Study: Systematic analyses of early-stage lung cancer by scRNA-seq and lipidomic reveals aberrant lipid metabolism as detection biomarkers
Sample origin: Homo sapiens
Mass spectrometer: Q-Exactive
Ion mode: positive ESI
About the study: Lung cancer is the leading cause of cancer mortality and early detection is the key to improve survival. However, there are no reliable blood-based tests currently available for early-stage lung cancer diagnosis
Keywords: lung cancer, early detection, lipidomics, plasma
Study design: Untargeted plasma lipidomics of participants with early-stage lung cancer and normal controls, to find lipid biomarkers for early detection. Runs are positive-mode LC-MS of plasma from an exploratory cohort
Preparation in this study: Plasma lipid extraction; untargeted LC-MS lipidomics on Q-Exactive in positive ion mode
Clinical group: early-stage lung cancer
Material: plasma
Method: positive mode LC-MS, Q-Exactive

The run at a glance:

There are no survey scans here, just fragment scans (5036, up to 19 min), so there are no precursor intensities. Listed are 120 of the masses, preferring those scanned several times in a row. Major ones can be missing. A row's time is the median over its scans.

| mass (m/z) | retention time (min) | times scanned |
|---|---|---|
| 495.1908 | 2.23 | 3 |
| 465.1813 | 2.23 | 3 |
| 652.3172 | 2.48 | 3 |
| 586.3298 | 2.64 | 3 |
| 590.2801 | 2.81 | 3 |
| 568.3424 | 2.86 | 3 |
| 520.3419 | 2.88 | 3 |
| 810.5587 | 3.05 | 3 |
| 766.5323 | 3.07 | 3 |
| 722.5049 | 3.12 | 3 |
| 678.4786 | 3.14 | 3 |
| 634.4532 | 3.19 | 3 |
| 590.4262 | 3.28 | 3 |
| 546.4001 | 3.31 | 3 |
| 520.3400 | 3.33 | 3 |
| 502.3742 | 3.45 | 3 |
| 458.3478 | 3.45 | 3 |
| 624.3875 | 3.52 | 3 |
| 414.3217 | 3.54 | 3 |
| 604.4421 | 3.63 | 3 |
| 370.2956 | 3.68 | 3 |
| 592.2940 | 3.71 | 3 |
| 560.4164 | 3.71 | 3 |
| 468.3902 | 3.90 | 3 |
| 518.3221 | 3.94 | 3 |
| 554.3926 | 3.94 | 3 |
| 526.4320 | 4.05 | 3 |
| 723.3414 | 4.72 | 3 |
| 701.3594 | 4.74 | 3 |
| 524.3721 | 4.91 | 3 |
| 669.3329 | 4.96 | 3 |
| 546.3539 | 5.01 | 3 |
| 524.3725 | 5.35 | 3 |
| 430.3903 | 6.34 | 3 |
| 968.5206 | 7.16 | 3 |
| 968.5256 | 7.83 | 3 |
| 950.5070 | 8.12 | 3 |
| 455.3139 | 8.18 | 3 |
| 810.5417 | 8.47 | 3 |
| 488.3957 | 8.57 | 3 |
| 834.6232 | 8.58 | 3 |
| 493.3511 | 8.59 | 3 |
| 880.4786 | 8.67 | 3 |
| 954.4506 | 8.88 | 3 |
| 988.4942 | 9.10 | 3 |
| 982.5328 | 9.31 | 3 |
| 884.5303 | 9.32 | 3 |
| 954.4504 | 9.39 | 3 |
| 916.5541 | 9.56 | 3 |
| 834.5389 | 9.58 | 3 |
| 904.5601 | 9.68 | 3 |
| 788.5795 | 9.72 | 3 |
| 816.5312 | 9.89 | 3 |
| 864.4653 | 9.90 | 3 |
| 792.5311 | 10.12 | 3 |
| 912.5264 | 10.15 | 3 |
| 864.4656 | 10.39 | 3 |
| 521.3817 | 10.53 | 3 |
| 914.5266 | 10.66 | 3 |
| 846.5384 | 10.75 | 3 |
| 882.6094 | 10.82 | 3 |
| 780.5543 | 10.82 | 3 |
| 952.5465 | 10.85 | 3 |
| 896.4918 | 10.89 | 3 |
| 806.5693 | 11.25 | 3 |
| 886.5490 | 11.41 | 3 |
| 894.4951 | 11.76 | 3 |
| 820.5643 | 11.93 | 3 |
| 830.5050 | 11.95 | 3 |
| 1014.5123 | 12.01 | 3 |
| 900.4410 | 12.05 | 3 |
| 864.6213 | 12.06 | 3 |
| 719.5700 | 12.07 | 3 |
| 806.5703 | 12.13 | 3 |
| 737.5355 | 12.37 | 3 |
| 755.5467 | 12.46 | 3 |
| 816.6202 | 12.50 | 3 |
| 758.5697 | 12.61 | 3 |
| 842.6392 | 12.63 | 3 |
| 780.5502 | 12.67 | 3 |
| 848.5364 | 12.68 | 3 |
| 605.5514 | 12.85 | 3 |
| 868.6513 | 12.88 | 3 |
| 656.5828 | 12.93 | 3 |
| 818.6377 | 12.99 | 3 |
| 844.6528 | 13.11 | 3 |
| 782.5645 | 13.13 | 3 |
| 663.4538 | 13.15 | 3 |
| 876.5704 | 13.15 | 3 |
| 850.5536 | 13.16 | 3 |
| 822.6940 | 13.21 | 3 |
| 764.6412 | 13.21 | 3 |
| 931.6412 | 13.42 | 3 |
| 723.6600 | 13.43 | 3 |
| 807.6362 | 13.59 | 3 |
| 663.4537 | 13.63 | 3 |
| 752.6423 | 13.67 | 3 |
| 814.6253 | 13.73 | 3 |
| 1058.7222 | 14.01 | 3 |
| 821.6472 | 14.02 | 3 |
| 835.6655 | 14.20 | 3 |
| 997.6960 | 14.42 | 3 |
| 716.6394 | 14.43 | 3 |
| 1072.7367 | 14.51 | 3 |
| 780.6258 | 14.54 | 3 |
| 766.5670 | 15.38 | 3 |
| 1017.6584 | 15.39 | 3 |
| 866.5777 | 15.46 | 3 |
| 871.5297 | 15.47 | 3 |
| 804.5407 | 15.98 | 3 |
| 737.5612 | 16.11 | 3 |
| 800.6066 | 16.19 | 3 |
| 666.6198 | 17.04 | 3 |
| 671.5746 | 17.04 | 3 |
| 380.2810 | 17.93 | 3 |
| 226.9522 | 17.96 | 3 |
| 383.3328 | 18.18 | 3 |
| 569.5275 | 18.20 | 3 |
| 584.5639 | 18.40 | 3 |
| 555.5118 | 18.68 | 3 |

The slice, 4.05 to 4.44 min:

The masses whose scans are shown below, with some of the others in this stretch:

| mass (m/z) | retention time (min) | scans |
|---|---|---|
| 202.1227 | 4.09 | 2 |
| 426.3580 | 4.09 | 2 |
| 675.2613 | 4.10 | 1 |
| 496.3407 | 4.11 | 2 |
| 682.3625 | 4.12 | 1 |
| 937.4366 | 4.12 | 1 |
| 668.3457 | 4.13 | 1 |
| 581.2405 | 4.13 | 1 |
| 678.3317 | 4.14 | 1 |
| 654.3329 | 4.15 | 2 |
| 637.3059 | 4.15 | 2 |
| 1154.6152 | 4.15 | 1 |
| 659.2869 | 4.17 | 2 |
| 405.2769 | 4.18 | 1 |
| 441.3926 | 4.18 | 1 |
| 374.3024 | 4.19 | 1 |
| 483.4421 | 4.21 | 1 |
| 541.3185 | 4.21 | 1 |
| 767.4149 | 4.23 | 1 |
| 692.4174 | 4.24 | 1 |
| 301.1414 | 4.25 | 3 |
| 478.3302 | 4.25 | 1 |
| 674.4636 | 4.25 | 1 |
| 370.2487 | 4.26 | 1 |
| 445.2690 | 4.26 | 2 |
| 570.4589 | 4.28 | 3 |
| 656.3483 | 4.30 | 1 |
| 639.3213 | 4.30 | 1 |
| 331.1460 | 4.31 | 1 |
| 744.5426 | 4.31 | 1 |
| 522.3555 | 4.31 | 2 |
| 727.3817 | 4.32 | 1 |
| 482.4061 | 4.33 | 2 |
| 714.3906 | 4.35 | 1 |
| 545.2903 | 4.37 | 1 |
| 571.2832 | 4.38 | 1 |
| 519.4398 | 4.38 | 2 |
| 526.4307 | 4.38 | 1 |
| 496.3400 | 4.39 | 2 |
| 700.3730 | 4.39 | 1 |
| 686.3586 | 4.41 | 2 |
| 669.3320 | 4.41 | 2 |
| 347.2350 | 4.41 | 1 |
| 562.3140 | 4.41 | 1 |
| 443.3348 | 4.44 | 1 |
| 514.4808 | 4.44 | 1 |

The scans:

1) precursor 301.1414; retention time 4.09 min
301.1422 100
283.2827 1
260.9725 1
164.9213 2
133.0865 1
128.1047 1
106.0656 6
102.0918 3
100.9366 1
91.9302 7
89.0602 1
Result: Tentative composition C13H21N2O6+. The call may need more than this one scan.

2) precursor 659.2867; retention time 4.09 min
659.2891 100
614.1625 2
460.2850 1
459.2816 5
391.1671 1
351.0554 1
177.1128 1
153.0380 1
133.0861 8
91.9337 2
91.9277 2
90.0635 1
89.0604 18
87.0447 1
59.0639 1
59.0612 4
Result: [M+Na]+ of C33H50O8P2; best candidate, uncertain: CC(C)(C)c1ccc(OP2(=O)OCC3(CO2)COP(=O)(Oc2ccc(C(C)(C)C)cc2C(C)(C)C)OC3)c(C(C)(C)C)c1. Another ion of the same compound would help confirm this. (p = 0.59).
Peaks:
  87.0447 C4H7O2+
  659.2891 C33H50NaO8P2+ precursor

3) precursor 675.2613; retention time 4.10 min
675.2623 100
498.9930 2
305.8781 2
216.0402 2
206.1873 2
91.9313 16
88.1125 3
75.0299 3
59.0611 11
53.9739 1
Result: Elutes with scan 2, and together they fit one molecule, C33H50O8P2, as [M+Na]+ there and [M+K]+ here. The ion is then C33H50KO8P2+.

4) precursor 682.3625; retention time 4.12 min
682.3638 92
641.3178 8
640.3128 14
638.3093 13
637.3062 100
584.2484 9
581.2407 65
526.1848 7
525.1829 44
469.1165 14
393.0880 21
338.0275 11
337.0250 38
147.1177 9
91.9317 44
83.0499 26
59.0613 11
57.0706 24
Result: Precursor loses C2H7N to 637.3062. Low-mass fragments fit 147.1177 C11H15+, 59.0613 C2H7N2+, 57.0706 C4H9+. Formula: undetermined. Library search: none.

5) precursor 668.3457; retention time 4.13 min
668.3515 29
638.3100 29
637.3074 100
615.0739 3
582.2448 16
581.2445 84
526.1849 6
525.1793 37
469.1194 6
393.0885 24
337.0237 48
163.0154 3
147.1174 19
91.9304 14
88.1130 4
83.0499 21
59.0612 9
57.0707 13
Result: Precursor loses CH5N to 637.3074. Low-mass fragments fit 147.1174 C11H15+, 59.0612 C2H7N2+, 57.0707 C4H9+. Formula candidates: C37H50NO10+, score 0.15. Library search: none.

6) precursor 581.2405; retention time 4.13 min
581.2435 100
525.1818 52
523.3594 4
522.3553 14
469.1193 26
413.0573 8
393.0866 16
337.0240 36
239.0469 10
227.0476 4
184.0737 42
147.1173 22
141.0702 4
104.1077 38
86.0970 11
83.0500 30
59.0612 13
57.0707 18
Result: Precursor loses C4H8 to 525.1818. Low-mass fragments fit 147.1173 C11H15+, 141.0702 C11H9+, 104.1077 C5H14NO+, 86.0970 C5H12N+, 59.0612 C2H7N2+, 57.0707 C4H9+. Formula: undetermined. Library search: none. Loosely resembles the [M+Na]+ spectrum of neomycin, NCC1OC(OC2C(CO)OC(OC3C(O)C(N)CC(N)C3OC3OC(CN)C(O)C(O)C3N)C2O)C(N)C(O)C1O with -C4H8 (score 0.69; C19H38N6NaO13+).

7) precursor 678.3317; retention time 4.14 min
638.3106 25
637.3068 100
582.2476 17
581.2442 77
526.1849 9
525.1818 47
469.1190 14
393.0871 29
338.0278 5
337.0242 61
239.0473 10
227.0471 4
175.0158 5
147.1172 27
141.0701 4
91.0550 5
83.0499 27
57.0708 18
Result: Low-mass fragments fit 147.1172 C11H15+, 91.0550 C7H7+, 57.0708 C4H9+. Formula: undetermined. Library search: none.

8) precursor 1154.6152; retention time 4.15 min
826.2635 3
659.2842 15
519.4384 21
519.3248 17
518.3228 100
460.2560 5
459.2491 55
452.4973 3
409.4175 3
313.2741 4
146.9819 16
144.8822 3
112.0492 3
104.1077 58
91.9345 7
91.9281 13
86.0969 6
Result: Low-mass fragments fit 104.1077 C5H14NO+, 86.0969 C5H12N+. Formula: undetermined. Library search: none.

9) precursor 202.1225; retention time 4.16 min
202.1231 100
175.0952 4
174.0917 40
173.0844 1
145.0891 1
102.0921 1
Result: [M+H]+ of C13H15NO; best candidate, uncertain: 6-ethoxy-2,4-dimethylquinoline, CCOc1ccc2nc(C)cc(C)c2c1. (p = 0.67). Class: Quinolines and derivatives.
Possible structures for C13H15NO [M+H]+ (probability):
  6-ethoxy-2,4-dimethylquinoline, CCOc1ccc2nc(C)cc(C)c2c1 (0.67)
  something else (0.33)
Peaks:
  174.0917 C11H12NO+
  202.1231 C13H16NO+ precursor

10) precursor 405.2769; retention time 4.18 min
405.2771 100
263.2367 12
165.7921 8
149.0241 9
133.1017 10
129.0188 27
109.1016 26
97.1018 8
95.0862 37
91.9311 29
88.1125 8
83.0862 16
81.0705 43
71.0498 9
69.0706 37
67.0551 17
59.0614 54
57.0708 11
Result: Low-mass fragments fit 133.1017 C10H13+, 109.1016 C8H13+, 97.1018 C7H13+, 95.0862 C7H11+, 88.1125 C5H14N+, 83.0862 C6H11+, 81.0705 C6H9+, 69.0706 C5H9+, 67.0551 C5H7+, 59.0614 C2H7N2+, 57.0708 C4H9+. Formula candidates: C23H37N2O4+, score 0.14. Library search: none.

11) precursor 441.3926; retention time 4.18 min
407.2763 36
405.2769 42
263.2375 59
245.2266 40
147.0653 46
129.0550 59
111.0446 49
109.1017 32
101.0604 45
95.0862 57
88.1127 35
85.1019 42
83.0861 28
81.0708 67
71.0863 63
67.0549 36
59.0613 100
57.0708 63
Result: C27H53O4+; most likely C27H52O4 as [M+H]+. No structure assigned. (p = 0.88).
Peaks:
  57.0708 C4H9+
  67.0549 C5H7+
  71.0863 C5H11+
  81.0708 C6H9+
  83.0861 C6H11+
  85.1019 C6H13+
  95.0862 C7H11+
  101.0604 C5H9O2+
  109.1017 C8H13+
  111.0446 C6H7O2+
  129.0550 C6H9O3+
  147.0653 C6H11O4+

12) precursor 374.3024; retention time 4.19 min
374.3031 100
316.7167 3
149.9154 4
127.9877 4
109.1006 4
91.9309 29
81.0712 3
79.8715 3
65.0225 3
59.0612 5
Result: Low-mass fragments fit 81.0712 C6H9+, 59.0612 C2H7N2+. Formula: undetermined. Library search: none.

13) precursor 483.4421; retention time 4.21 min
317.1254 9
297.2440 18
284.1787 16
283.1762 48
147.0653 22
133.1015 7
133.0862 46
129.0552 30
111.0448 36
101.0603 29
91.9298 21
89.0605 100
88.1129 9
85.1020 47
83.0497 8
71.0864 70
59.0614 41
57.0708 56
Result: Tentative composition C30H59O4+. (p = 0.53).
Peaks:
  57.0708 C4H9+
  71.0864 C5H11+
  83.0497 C5H7O+
  85.1020 C6H13+
  101.0603 C5H9O2+
  111.0448 C6H7O2+
  129.0552 C6H9O3+
  133.1015 C10H13+
  147.0653 C6H11O4+
  297.2440 C18H33O3+

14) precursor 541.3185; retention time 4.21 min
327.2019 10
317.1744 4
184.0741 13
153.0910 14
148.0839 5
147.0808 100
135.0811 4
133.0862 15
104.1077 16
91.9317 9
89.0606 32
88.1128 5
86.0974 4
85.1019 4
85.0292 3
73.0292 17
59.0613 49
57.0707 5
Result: Low-mass fragments fit 104.1077 C5H14NO+, 89.0606 C4H9O2+, 73.0292 C3H5O2+, 59.0613 C2H7N2+. Formula: undetermined. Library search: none.

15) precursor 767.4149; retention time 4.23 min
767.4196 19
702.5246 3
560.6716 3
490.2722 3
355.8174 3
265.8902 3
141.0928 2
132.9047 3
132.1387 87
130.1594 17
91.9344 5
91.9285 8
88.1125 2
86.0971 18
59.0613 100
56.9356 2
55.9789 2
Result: Low-mass fragments fit 132.1387 C7H18NO+, 130.1594 C8H20N+, 86.0971 C5H12N+, 59.0613 C2H7N2+. Formula: undetermined. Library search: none.

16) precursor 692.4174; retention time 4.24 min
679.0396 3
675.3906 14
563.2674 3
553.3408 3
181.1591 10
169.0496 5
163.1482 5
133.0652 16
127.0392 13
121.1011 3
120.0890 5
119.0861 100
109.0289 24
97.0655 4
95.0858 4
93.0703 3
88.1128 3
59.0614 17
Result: Precursor loses NH3 to 675.3906. Low-mass fragments fit 119.0861 C9H11+, 59.0614 C2H7N2+. Formula candidates: C42H54N5O4+, score 0.08. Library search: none.

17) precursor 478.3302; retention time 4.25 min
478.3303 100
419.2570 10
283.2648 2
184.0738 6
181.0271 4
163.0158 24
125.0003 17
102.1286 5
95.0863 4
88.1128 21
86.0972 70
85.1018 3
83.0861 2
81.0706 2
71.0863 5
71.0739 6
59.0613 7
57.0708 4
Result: Probably LPC 16:0, C24H50NO7P, as [M+H-H2O]+. (p = 0.80).
Peaks:
  57.0708 C4H9+
  71.0863 C5H11+
  86.0972 C5H12N+
  88.1128 C5H14N+
  95.0863 C7H11+
  102.1286 C6H16N+
  125.0003 C2H6O4P+
  163.0158 C5H8O4P+
  181.0271 C5H10O5P+
  184.0738 C5H15NO4P+
  419.2570 C21H40O6P+
  478.3303 C24H49NO6P+ precursor

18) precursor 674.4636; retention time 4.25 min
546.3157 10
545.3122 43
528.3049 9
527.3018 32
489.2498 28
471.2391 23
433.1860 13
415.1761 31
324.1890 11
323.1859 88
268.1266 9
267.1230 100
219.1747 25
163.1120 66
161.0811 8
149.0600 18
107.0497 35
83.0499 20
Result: [M+NH4]+ of C39H60O8, probably CC(C)(C)c1cc(CCC(=O)OCC(CO)(CO)COC(=O)CCc2cc(C(C)(C)C)c(O)c(C(C)(C)C)c2)cc(C(C)(C)C)c1O. (p = 0.76). Class: Benzene and substituted derivatives.
Possible structures for C39H60O8 [M+NH4]+ (probability):
  CC(C)(C)c1cc(CCC(=O)OCC(CO)(CO)COC(=O)CCc2cc(C(C)(C)C)c(O)c(C(C)(C)C)c2)cc(C(C)(C)C)c1O (0.76)
  something else (0.24)
Peaks:
  83.0499 C5H7O+
  107.0497 C7H7O+ hydroxybenzyl
  149.0600 C9H9O2+
  161.0811 C7H13O4+
  163.1120 C11H15O+
  219.1747 C15H23O+ from *Cc1cc(C(C)(C)C)c(O)c(C(C)(C)C)c1
  267.1230 C14H19O5+
  323.1859 C18H27O5+
  433.1860 C23H29O8+
  489.2498 C27H37O8+
  545.3122 C31H45O8+

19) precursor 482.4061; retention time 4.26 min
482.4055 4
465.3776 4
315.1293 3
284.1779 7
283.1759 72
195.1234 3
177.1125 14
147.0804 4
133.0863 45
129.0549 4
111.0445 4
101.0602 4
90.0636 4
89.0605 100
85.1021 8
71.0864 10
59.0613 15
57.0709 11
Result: C25H56NO7+; most likely C25H52O7 as [M+NH4]+. No structure assigned. (p = 0.89).
Possible structures for C25H52O7 [M+NH4]+ (probability):
  CCCCCCCCCCCCCOCCOCCOCCOCCOCCOCCO (0.28)
  CCCCCCCCCCCC(C)OCCOCCOCCOCCOCCOCCO (in silico) (0.06)
  something else (0.66)
Peaks:
  57.0709 C4H9+
  71.0864 C5H11+
  85.1021 C6H13+
  111.0445 C6H7O2+
  129.0549 C6H9O3+
  147.0804 C10H11O+
  283.1759 C12H27O7+
  482.4055 C25H56NO7+ precursor

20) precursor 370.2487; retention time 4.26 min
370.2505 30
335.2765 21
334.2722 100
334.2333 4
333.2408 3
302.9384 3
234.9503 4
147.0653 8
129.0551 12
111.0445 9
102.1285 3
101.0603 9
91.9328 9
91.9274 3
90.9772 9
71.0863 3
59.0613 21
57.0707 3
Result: Precursor loses HCl to 334.2722. Low-mass fragments fit 59.0613 C2H7N2+. Formula: undetermined. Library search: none.

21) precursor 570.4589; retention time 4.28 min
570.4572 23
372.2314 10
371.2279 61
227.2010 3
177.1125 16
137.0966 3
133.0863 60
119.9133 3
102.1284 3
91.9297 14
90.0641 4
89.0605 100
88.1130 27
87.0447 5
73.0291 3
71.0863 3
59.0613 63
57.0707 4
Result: Tentative composition C29H64NO9+. (p = 0.61).
Peaks:
  87.0447 C4H7O2+
  89.0605 C4H9O2+
  133.0863 C6H13O3+
  177.1125 C8H17O4+
  371.2279 C16H35O9+
  570.4572 C29H64NO9+ precursor

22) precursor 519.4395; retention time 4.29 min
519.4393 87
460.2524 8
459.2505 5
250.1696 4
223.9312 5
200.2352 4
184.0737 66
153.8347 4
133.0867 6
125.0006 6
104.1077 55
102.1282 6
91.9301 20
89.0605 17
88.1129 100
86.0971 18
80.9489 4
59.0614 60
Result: Low-mass fragments fit 104.1077 C5H14NO+, 102.1282 C6H16N+, 89.0605 C4H9O2+, 88.1129 C5H14N+, 86.0971 C5H12N+, 59.0614 C2H7N2+. Formula: undetermined. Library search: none.

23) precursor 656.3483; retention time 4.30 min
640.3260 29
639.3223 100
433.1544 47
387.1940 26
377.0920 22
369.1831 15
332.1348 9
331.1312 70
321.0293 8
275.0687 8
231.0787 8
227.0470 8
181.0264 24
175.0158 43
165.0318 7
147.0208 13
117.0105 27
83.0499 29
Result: Precursor loses NH3 to 639.3223. Formula: undetermined. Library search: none.

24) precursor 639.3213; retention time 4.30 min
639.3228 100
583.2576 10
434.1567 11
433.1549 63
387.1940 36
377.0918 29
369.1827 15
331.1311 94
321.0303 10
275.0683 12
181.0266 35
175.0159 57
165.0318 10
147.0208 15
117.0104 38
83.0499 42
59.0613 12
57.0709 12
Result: Low-mass fragments fit 59.0613 C2H7N2+, 57.0709 C4H9+. Formula: undetermined. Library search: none.

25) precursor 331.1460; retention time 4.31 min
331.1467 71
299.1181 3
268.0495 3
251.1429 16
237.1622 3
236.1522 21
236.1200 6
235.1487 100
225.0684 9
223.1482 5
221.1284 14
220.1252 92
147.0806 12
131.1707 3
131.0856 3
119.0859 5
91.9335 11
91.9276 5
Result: Formula candidates: C21H19N2O2+, score 0.10. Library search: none.

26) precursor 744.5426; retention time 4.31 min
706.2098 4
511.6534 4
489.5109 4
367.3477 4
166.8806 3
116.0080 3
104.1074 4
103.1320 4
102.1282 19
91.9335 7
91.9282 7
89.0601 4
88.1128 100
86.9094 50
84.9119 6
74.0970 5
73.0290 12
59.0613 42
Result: Low-mass fragments fit 102.1282 C6H16N+, 88.1128 C5H14N+, 73.0290 C3H5O2+, 59.0613 C2H7N2+. Formula: undetermined. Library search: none.

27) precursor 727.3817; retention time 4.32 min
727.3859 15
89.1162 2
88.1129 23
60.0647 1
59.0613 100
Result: Tentative composition C36H61N2O9P2+. Another ion of the same compound would help confirm this. (p = 0.55).
Peaks:
  59.0613 C2H7N2+
  88.1129 C5H14N+
  727.3859 C36H61N2O9P2+ precursor

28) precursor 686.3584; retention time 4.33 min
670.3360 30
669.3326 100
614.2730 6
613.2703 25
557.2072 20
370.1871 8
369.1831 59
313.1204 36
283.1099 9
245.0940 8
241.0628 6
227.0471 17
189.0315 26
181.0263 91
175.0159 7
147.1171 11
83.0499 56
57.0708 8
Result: C34H58NO9P2+; most likely C34H54O9P2 as [M+NH4]+. No structure assigned. (p = 0.79).
Peaks:
  57.0708 C4H9+
  83.0499 C5H7O+
  147.1171 C11H15+
  175.0159 C6H8O4P+
  181.0263 C5H10O5P+
  189.0315 C7H10O4P+
  227.0471 C10H12O4P+
  241.0628 C11H14O4P+
  245.0940 C11H18O4P+
  283.1099 C14H20O4P+
  313.1204 C15H22O5P+
  369.1831 C19H30O5P+
  557.2072 C26H39O9P2+
  613.2703 C30H47O9P2+
  669.3326 C34H55O9P2+

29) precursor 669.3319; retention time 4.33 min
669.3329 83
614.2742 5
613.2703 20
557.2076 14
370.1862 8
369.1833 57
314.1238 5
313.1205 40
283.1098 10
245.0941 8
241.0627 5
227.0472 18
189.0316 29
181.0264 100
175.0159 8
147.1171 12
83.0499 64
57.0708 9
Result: Comes out with scan 28, and the two masses fit one molecule, C34H54O9P2, as [M+NH4]+ there and [M+H]+ here. The ion is then C34H55O9P2+.
Possible structures for C34H54O9P2 [M+H]+ (probability):
  COP(=O)(OCC1(CO)COP(=O)(Oc2ccc(C(C)(C)C)cc2C(C)(C)C)OC1)Oc1ccc(C(C)(C)C)cc1C(C)(C)C (in silico) (0.19)
  something else (0.81)
Peaks:
  57.0708 C4H9+
  83.0499 C5H7O+
  147.1171 C11H15+
  175.0159 C6H8O4P+
  181.0264 C5H10O5P+
  189.0316 C7H10O4P+
  227.0472 C10H12O4P+
  241.0627 C11H14O4P+
  245.0941 C11H18O4P+
  283.1098 C14H20O4P+
  313.1205 C15H22O5P+
  369.1833 C19H30O5P+
  557.2076 C26H39O9P2+
  613.2703 C30H47O9P2+
  669.3329 C34H55O9P2+ precursor

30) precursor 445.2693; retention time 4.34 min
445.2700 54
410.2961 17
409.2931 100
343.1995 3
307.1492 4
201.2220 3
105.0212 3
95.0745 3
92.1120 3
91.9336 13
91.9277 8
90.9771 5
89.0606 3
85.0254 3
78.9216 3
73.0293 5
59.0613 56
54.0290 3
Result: Precursor loses HCl to 409.2931. Low-mass fragments fit 59.0613 C2H7N2+. Formula: undetermined. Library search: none.

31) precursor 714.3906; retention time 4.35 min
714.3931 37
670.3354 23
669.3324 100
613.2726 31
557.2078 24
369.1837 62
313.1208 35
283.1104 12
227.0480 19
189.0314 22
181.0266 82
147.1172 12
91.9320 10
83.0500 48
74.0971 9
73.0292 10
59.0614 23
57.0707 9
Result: Precursor loses C2H7N to 669.3324. Low-mass fragments fit 147.1172 C11H15+, 74.0971 C4H12N+, 73.0292 C3H5O2+, 59.0614 C2H7N2+, 57.0707 C4H9+. Formula: undetermined. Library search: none.

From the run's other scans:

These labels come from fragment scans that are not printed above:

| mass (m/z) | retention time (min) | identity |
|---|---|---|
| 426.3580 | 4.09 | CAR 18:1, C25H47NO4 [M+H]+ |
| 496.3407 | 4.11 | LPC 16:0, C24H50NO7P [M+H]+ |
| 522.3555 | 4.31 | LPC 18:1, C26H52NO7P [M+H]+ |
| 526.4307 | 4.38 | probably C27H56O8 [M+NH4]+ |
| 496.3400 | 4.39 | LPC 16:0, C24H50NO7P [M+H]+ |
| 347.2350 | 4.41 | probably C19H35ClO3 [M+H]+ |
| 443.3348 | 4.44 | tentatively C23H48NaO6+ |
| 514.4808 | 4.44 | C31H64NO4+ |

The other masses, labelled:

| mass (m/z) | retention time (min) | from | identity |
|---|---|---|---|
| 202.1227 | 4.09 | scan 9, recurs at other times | tentatively 6-ethoxy-2,4-dimethylquinoline, C13H15NO [M+H]+ (perhaps background, or a peak's tail) |
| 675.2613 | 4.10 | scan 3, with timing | probably [M+K]+ of the molecule that gives 659.2869 (C33H50O8P2), usually a lab contaminant |
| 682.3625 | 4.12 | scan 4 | no label |
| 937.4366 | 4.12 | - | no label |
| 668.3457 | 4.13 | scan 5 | no label |
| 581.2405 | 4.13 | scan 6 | no label |
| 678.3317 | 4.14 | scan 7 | no label |
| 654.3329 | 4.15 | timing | probably [M+NH4]+ of the molecule that gives 659.2869 (C33H50O8P2), usually a lab contaminant |
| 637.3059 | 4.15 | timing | probably [M+H]+ of the molecule that gives 659.2869 (C33H50O8P2), usually a lab contaminant |
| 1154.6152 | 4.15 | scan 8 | no label |
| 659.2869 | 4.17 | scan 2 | tentatively CC(C)(C)c1ccc(OP2(=O)OCC3(CO2)COP(=O)(Oc2ccc(C(C)(C)C)cc2C(C)(C)C)OC3)c(C(C)(C)C)c1, C33H50O8P2 [M+Na]+, usually a lab contaminant |
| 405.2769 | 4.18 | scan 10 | no label |
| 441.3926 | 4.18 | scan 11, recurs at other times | probably C27H52O4 [M+H]+ (perhaps background, or a peak's tail) |
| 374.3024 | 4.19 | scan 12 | no label |
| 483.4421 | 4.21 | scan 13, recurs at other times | tentatively C30H59O4+ (perhaps background, or a peak's tail) |
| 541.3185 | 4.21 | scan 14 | no label |
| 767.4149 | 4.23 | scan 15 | no label |
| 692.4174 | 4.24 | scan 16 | no label |
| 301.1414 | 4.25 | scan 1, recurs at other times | tentatively C13H21N2O6+ (perhaps background, or a peak's tail) |
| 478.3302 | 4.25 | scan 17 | likely LPC 16:0, C24H50NO7P [M+H-H2O]+ |
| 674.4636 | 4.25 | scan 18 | likely CC(C)(C)c1cc(CCC(=O)OCC(CO)(CO)COC(=O)CCc2cc(C(C)(C)C)c(O)c(C(C)(C)C)c2)cc(C(C)(C)C)c1O, C39H60O8 [M+NH4]+, usually a lab contaminant |
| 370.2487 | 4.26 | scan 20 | no label |
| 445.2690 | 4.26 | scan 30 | no label |
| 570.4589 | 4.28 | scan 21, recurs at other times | tentatively C29H64NO9+ (perhaps background, or a peak's tail) |
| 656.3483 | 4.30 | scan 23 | no label |
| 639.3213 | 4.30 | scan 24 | no label |
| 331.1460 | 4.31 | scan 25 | no label |
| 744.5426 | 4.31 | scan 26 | no label |
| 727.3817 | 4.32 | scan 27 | tentatively C36H61N2O9P2+ |
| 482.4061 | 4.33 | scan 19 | probably C25H52O7 [M+NH4]+ |
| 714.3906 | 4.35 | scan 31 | no label |
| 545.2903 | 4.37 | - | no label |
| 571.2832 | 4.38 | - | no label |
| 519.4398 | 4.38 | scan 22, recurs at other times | no label (perhaps background, or a peak's tail) |
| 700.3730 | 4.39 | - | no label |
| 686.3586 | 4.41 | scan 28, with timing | probably [M+NH4]+ of the molecule that gives 669.3320 (C34H54O9P2) |
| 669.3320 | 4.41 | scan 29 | probably C34H54O9P2 [M+H]+ |
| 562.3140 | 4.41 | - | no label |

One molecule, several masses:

- At 4.17 min, 4 masses probably come from one molecule, tentatively CC(C)(C)c1ccc(OP2(=O)OCC3(CO2)COP(=O)(Oc2ccc(C(C)(C)C)cc2C(C)(C)C)OC3)c(C(C)(C)C)c1 (C33H50O8P2), usually a lab contaminant: 659.2869 [M+Na]+, 637.3059 [M+H]+, 654.3329 [M+NH4]+ and 675.2613 [M+K]+.
- At 4.41 min, 2 masses probably come from one molecule, C34H54O9P2: 669.3320 [M+H]+ and 686.3586 [M+NH4]+.